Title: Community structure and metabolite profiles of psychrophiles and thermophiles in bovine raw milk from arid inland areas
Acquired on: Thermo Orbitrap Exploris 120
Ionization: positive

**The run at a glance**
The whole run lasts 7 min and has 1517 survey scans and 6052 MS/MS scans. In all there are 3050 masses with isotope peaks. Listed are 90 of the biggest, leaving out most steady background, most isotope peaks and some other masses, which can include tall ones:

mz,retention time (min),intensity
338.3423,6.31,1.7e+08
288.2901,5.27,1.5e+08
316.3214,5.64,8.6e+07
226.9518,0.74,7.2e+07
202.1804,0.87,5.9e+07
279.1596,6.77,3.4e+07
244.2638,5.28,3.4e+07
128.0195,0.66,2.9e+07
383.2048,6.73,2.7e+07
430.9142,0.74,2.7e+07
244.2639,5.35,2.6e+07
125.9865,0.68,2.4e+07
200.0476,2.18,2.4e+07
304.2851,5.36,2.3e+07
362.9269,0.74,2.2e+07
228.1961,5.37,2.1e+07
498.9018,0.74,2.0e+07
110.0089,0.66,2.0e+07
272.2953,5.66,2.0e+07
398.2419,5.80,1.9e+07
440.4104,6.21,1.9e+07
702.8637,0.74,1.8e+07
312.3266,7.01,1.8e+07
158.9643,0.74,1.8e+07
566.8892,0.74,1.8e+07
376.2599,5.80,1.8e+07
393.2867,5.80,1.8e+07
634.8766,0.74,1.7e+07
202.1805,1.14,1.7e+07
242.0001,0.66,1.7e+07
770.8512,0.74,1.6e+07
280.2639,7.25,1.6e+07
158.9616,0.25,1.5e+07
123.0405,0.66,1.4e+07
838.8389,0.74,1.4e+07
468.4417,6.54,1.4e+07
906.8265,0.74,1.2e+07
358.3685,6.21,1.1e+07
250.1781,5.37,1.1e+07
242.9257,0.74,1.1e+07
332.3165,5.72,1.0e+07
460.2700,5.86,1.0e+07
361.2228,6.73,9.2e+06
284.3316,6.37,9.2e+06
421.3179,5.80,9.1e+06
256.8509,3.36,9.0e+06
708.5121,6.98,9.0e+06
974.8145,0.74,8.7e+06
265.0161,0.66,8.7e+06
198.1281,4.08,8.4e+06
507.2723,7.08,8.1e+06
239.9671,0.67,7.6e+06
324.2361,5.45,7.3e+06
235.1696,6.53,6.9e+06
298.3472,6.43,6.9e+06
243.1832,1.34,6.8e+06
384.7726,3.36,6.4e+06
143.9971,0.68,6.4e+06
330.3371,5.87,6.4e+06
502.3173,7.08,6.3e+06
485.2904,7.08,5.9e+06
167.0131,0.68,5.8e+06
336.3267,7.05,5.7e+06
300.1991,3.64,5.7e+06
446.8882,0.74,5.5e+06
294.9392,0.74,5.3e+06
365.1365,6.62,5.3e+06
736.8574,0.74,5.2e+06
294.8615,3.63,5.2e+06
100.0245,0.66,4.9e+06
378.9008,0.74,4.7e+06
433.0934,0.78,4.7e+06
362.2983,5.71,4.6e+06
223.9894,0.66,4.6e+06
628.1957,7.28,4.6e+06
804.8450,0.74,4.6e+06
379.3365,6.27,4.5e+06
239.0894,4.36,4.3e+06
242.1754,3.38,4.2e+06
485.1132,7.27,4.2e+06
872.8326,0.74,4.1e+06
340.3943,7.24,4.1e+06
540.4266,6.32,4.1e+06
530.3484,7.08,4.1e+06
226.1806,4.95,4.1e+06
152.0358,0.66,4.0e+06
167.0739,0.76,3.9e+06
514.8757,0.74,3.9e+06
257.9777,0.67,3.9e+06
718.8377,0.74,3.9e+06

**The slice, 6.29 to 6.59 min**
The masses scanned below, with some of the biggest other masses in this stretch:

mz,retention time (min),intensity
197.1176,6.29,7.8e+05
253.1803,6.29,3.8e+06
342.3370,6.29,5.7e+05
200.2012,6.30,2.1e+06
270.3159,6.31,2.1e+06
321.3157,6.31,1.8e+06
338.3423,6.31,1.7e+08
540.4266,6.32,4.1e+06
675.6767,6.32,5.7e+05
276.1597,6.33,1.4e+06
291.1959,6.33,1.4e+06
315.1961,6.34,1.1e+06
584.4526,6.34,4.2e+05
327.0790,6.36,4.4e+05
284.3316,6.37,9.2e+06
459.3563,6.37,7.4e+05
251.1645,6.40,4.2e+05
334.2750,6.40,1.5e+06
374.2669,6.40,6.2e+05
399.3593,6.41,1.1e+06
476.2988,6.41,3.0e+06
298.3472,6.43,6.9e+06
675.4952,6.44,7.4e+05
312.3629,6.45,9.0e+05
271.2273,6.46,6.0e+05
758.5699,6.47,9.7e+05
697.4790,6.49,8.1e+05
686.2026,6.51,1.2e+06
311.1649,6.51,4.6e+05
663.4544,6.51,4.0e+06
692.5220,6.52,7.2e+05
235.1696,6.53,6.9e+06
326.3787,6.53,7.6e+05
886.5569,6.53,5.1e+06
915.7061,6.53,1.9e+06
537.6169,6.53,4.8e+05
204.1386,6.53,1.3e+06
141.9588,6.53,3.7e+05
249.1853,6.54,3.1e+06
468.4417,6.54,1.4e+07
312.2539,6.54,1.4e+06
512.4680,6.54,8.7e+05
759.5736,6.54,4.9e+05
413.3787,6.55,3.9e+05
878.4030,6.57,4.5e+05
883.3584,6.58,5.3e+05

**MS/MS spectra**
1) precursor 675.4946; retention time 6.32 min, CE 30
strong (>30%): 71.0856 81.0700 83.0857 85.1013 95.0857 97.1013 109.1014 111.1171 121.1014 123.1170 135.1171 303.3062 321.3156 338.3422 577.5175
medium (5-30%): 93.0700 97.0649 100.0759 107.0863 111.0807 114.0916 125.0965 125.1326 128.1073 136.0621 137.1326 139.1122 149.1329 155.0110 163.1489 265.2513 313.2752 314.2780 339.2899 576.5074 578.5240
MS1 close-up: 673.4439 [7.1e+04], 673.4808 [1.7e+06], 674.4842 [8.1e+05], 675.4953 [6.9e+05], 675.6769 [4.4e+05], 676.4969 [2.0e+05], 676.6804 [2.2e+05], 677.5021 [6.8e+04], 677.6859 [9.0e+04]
C37H72O8P+; most likely C37H71O8P as [M+H]+. No structure assigned. Class: Glycerophospholipids.
Peak formulas, by exact mass: 71.0856 C5H11+; 81.0700 C6H9+; 83.0857 C6H11+; 85.1013 C6H13+; 93.0700 C7H9+; 95.0857 C7H11+; 97.0649 C6H9O+; 97.1013 C7H13+; 107.0863 C8H11+; 109.1014 C8H13+; 111.0807 C7H11O+; 111.1171 C8H15+; 121.1014 C9H13+; 123.1170 C9H15+; 125.0965 C8H13O+; 125.1326 C9H17+; 135.1171 C10H15+; 137.1326 C10H17+; 139.1122 C9H15O+; 149.1329 C11H17+; 155.0110 C3H8O5P+; 163.1489 C12H19+; 313.2752 C19H37O3+; 321.3156 C22H41O+; 339.2899 C21H39O3+

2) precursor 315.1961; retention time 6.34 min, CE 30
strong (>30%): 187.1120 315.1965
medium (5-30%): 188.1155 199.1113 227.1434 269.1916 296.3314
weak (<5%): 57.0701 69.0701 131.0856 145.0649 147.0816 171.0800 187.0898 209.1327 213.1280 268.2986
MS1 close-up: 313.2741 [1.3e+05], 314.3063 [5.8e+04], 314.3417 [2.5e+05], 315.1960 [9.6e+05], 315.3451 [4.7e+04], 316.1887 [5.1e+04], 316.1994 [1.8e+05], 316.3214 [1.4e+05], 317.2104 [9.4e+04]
Neutral formula C20H26O3 ([M+H]+); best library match 1,4a-dimethyl-9-oxo-7-propan-2-yl-3,4,10,10a-tetrahydro-2H-phenanthrene-1-carboxylic acid, SMILES CC(C)c1ccc2c(c1)C(=O)CC1C(C)(C(=O)O)CCCC21C. (Prenol lipids).
Peak formulas, by exact mass: 131.0856 C10H11+; 145.0649 C10H9O+; 147.0816 C10H11O+; 171.0800 C12H11O+; 187.1120 C13H15O+; 199.1113 C14H15O+; 209.1327 C16H17+; 213.1280 C15H17O+; 227.1434 C16H19O+; 315.1965 C20H27O3+ (precursor)

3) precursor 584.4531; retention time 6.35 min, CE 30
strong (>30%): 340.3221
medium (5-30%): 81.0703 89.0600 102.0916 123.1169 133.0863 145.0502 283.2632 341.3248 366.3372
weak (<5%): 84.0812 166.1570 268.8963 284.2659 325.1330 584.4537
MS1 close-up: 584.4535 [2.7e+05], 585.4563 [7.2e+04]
The ion is C33H62NO7+. Class: Fatty Acyls.
Peak formulas, by exact mass: 81.0703 C6H9+; 102.0916 C5H12NO+; 123.1169 C9H15+; 145.0502 C6H9O4+; 283.2632 C18H35O2+; 340.3221 C21H42NO2+; 366.3372 C23H44NO2+; 584.4537 C33H62NO7+ (precursor)

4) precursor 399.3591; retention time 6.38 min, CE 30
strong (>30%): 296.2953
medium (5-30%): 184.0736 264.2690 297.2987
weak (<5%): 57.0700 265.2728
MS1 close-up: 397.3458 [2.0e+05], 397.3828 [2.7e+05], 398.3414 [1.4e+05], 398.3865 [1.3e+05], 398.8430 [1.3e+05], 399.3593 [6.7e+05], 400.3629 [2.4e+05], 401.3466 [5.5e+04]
Likely pendecamaine, CCCCCCCCCCCCCCCC(=O)NCCC[N+](C)(C)CC(=O)[O-] or a close isomer (C23H46N2O3, [M+H]+).
Peak formulas, by exact mass: 264.2690 C18H34N+; 296.2953 C19H38NO+

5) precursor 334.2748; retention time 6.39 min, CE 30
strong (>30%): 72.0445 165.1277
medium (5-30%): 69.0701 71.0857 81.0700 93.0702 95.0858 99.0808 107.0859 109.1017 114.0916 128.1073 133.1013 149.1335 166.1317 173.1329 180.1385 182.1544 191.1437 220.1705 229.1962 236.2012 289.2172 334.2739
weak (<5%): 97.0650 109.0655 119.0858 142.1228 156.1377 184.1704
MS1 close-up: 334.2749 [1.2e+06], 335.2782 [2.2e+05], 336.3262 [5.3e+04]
Tentative composition C21H36NO2+.
Peak formulas, by exact mass: 69.0701 C5H9+; 71.0857 C5H11+; 72.0445 C3H6NO+; 81.0700 C6H9+; 93.0702 C7H9+; 95.0858 C7H11+; 99.0808 C6H11O+; 107.0859 C8H11+; 109.0655 C7H9O+; 109.1017 C8H13+; 114.0916 C6H12NO+; 119.0858 C9H11+; 128.1073 C7H14NO+; 133.1013 C10H13+; 142.1228 C8H16NO+; 149.1335 C11H17+; 156.1377 C9H18NO+; 165.1277 C11H17O+; 173.1329 C13H17+; 180.1385 C11H18NO+; 182.1544 C11H20NO+; 184.1704 C11H22NO+; 191.1437 C13H19O+; 220.1705 C14H22NO+; 229.1962 C17H25+; 236.2012 C15H26NO+; 289.2172 C19H29O2+; 334.2739 C21H36NO2+ (precursor)

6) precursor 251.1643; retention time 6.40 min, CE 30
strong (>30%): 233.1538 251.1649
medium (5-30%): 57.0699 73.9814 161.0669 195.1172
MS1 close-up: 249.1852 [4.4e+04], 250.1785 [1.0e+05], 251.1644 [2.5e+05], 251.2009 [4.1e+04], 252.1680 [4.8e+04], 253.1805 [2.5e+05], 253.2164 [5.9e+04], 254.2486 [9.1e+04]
C15H23O3+; most likely C15H22O3 as [M+H]+. No structure assigned.
Peak formulas, by exact mass: 57.0699 C4H9+; 233.1538 C15H21O2+; 251.1649 C15H23O3+ (precursor)

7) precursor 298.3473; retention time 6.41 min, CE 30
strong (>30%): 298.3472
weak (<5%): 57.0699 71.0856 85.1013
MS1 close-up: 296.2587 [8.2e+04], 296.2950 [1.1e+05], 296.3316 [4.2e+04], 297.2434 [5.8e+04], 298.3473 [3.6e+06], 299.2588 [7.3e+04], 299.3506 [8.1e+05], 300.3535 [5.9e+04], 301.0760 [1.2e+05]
The ion is C20H44N+. Class: Organonitrogen compounds.
Peak formulas, by exact mass: 57.0699 C4H9+; 71.0856 C5H11+; 85.1013 C6H13+; 298.3472 C20H44N+ (precursor)

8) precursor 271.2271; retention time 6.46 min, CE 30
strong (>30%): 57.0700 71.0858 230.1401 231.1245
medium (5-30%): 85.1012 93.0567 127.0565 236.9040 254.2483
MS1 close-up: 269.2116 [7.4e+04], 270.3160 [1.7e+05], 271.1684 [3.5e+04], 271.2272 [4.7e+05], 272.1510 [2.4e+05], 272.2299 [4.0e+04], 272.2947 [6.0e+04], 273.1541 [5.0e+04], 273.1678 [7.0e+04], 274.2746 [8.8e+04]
Small ions: 85.1012 C6H13+, 71.0858 C5H11+, 57.0700 C4H9+.

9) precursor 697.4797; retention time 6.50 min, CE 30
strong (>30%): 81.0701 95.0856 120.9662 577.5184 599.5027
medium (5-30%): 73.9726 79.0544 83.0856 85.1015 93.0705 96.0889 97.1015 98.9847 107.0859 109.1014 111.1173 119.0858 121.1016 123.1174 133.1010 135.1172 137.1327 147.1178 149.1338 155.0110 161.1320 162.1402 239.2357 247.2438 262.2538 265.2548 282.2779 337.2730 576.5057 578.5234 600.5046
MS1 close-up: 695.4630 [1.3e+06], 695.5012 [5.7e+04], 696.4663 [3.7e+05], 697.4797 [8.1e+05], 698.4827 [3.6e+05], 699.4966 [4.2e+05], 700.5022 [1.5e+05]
A weak lead: PA 36:4, C39H69O8P, [M+H]+. This scan alone may not settle the call.
Peak formulas, by exact mass: 79.0544 C6H7+; 81.0701 C6H9+; 83.0856 C6H11+; 85.1015 C6H13+; 93.0705 C7H9+; 95.0856 C7H11+; 97.1015 C7H13+; 98.9847 H4O4P+; 107.0859 C8H11+; 109.1014 C8H13+; 111.1173 C8H15+; 119.0858 C9H11+; 121.1016 C9H13+; 123.1174 C9H15+; 133.1010 C10H13+; 135.1172 C10H15+; 137.1327 C10H17+; 147.1178 C11H15+; 155.0110 C3H8O5P+; 161.1320 C12H17+; 577.5184 C37H69O4+; 599.5027 C39H67O4+

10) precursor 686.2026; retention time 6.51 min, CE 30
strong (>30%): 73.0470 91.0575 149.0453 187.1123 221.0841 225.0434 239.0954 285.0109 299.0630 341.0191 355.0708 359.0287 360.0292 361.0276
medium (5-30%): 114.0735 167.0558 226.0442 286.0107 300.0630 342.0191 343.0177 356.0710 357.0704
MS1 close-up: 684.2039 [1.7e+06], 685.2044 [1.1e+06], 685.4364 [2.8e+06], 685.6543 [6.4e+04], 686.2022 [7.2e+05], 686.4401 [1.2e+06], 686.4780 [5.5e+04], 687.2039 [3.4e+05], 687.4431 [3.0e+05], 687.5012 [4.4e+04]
Likely siloxane background ion. The spectrum may be mixed.

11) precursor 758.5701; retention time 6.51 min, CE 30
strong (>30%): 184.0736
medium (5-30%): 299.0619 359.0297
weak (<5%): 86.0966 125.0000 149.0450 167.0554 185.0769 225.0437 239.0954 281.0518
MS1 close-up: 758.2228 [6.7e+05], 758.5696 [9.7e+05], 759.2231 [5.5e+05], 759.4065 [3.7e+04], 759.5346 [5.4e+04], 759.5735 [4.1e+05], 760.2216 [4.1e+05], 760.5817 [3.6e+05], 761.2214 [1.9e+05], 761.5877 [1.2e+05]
C42H81NO8P+; most likely C42H80NO8P as [M+H]+. No structure assigned. Class: Glycerophospholipids. The spectrum may be mixed.
Peak formulas, by exact mass: 86.0966 C5H12N+; 184.0736 C5H15NO4P+

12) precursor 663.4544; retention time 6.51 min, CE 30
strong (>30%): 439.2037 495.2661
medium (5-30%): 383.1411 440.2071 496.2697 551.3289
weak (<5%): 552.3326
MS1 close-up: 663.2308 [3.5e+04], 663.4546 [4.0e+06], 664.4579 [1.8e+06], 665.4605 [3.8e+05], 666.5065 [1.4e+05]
[M+H]+ of C42H63O4P, probably Tris(2,4-di-tert-butylphenyl)phosphate, CC(C)(C)c1ccc(OP(=O)(Oc2ccc(C(C)(C)C)cc2C(C)(C)C)Oc2ccc(C(C)(C)C)cc2C(C)(C)C)c(C(C)(C)C)c1. Class: Organic phosphoric acids and derivatives.
Chance of each structure for C42H63O4P [M+H]+: 83% Tris(2,4-di-tert-butylphenyl)phosphate, CC(C)(C)c1ccc(OP(=O)(Oc2ccc(C(C)(C)C)cc2C(C)(C)C)Oc2ccc(C(C)(C)C)cc2C(C)(C)C)c(C(C)(C)C)c1; 17% not listed
Peak formulas, by exact mass: 383.1411 C22H24O4P+; 439.2037 C26H32O4P+; 495.2661 C30H40O4P+; 551.3289 C34H48O4P+

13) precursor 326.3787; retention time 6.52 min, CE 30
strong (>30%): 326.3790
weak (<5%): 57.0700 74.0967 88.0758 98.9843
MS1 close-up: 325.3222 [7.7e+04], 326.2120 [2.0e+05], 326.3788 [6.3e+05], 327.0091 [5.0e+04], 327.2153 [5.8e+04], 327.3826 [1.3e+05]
The ion is C22H48N+. This scan alone may not settle the call.

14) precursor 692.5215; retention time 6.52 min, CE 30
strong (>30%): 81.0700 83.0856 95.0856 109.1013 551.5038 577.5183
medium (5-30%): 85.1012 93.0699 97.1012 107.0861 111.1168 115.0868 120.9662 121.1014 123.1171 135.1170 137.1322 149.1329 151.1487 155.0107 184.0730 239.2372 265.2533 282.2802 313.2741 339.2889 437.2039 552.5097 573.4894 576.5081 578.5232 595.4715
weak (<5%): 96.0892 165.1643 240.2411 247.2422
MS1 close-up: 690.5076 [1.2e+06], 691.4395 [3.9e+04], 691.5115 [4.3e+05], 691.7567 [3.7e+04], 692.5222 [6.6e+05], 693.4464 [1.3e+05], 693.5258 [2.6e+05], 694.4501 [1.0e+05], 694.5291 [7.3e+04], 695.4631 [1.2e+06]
The ion is C37H75NO8P+. Class: Glycerophospholipids.
Peak formulas, by exact mass: 81.0700 C6H9+; 83.0856 C6H11+; 85.1012 C6H13+; 93.0699 C7H9+; 95.0856 C7H11+; 97.1012 C7H13+; 107.0861 C8H11+; 109.1013 C8H13+; 111.1168 C8H15+; 121.1014 C9H13+; 123.1171 C9H15+; 135.1170 C10H15+; 137.1322 C10H17+; 149.1329 C11H17+; 151.1487 C11H19+; 155.0107 C3H8O5P+; 184.0730 C5H15NO4P+; 239.2372 C16H31O+; 247.2422 C18H31+; 265.2533 C18H33O+; 282.2802 C18H36NO+; 313.2741 C19H37O3+; 551.5038 C35H67O4+; 595.4715 C32H68O7P+

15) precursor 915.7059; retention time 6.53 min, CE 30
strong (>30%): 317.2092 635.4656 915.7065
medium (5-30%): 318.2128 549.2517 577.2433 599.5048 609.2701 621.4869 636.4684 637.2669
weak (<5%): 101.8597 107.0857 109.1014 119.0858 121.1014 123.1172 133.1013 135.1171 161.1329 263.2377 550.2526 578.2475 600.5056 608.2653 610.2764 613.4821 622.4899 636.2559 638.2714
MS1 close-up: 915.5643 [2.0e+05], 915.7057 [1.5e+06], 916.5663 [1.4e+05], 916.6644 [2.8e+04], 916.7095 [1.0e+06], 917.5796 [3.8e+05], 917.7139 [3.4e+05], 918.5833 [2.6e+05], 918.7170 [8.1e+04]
Tentative composition C57H96NaO7+.
Peak formulas, by exact mass: 109.1014 C8H13+; 317.2092 C18H30NaO3+; 599.5048 C39H67O4+; 635.4656 C39H64NaO5+; 915.7065 C57H96NaO7+ (precursor)

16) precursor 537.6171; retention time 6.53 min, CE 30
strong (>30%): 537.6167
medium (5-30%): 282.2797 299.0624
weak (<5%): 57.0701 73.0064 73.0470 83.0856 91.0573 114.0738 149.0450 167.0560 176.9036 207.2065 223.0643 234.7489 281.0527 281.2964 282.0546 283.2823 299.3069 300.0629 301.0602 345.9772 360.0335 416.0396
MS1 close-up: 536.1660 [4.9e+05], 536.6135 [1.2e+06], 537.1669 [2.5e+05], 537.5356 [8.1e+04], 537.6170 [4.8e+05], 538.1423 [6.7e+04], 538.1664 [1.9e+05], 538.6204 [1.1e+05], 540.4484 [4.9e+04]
Small ions: 149.0450 C5H9O5+, 83.0856 C6H11+, 57.0701 C4H9+. The spectrum may be mixed.

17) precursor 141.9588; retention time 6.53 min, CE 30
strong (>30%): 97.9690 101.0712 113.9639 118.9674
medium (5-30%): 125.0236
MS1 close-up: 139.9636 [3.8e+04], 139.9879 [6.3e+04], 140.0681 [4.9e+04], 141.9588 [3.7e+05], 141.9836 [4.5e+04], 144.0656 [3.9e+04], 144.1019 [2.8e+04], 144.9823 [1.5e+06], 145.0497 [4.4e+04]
Likely inorganic or metal-containing ion.

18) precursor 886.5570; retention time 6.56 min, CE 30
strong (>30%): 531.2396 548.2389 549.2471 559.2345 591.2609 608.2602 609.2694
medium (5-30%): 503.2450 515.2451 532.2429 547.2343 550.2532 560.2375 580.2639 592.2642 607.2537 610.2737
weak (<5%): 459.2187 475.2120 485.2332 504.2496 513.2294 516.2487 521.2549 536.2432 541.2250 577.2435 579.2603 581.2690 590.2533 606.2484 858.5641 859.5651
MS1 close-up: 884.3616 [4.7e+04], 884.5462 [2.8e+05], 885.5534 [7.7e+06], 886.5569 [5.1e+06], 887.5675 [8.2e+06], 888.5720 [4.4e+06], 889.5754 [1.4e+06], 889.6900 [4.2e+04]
Tentative composition C55H73N4O6+. The selected precursor is its M+1 isotope peak.

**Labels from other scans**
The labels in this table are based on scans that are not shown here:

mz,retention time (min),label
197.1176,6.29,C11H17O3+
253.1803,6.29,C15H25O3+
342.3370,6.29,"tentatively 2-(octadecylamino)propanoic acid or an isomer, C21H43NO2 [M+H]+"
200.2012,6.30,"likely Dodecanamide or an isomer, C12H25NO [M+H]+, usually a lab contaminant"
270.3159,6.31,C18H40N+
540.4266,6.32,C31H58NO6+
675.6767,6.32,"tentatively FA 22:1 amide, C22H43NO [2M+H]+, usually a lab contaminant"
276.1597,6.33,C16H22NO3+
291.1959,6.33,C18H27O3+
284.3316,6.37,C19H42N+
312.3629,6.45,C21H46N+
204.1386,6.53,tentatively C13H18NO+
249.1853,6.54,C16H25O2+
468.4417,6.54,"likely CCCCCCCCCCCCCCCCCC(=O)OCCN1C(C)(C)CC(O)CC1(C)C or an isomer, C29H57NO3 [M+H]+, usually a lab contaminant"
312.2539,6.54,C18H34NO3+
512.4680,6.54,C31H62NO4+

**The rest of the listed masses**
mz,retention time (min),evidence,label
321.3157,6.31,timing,"probably [M+H-NH3]+ of the molecule that gives 675.6767 (tentatively FA 22:1 amide), usually a lab contaminant"
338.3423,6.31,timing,"probably [M+H]+ of the molecule that gives 675.6767 (tentatively FA 22:1 amide), usually a lab contaminant"
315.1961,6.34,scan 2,"putatively 1,4a-dimethyl-9-oxo-7-propan-2-yl-3,4,10,10a-tetrahydro-2H-phenanthrene-1-carboxylic acid, C20H26O3 [M+H]+"
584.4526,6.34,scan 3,C33H62NO7+
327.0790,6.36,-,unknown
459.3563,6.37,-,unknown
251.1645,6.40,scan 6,probably C15H22O3 [M+H]+
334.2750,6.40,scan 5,tentatively C21H36NO2+
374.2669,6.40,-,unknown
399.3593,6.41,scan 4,"likely pendecamaine or an isomer, C23H46N2O3 [M+H]+, usually a lab contaminant"
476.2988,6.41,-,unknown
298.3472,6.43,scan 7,C20H44N+
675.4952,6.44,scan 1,probably C37H71O8P [M+H]+
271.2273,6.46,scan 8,unknown
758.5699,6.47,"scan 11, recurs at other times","probably C42H80NO8P [M+H]+ (the spectrum may be mixed) (perhaps background, or a peak's tail)"
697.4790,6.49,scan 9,"tentatively PA 36:4, C39H69O8P [M+H]+"
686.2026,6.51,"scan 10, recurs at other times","probably a siloxane background ion (perhaps background, or a peak's tail)"
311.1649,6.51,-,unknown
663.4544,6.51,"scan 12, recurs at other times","likely Tris(2,4-di-tert-butylphenyl)phosphate, C42H63O4P [M+H]+, usually a lab contaminant (perhaps background, or a peak's tail)"
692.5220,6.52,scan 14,C37H75NO8P+
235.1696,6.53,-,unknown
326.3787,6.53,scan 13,probably C22H48N+
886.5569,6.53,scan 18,perhaps an isotope peak of C55H73N4O6+
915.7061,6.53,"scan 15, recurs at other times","tentatively C57H96NaO7+ (perhaps background, or a peak's tail)"
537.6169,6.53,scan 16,unknown
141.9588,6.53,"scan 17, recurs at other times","probably an inorganic or metal-containing ion (perhaps background, or a peak's tail)"
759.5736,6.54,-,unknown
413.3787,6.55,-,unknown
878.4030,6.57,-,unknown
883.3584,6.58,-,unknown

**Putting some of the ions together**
- At 6.32 min, 3 masses probably come from one molecule, tentatively FA 22:1 amide (C22H43NO), usually a lab contaminant: 675.6767 [2M+H]+, 338.3423 [M+H]+ and 321.3157 [M+H-NH3]+.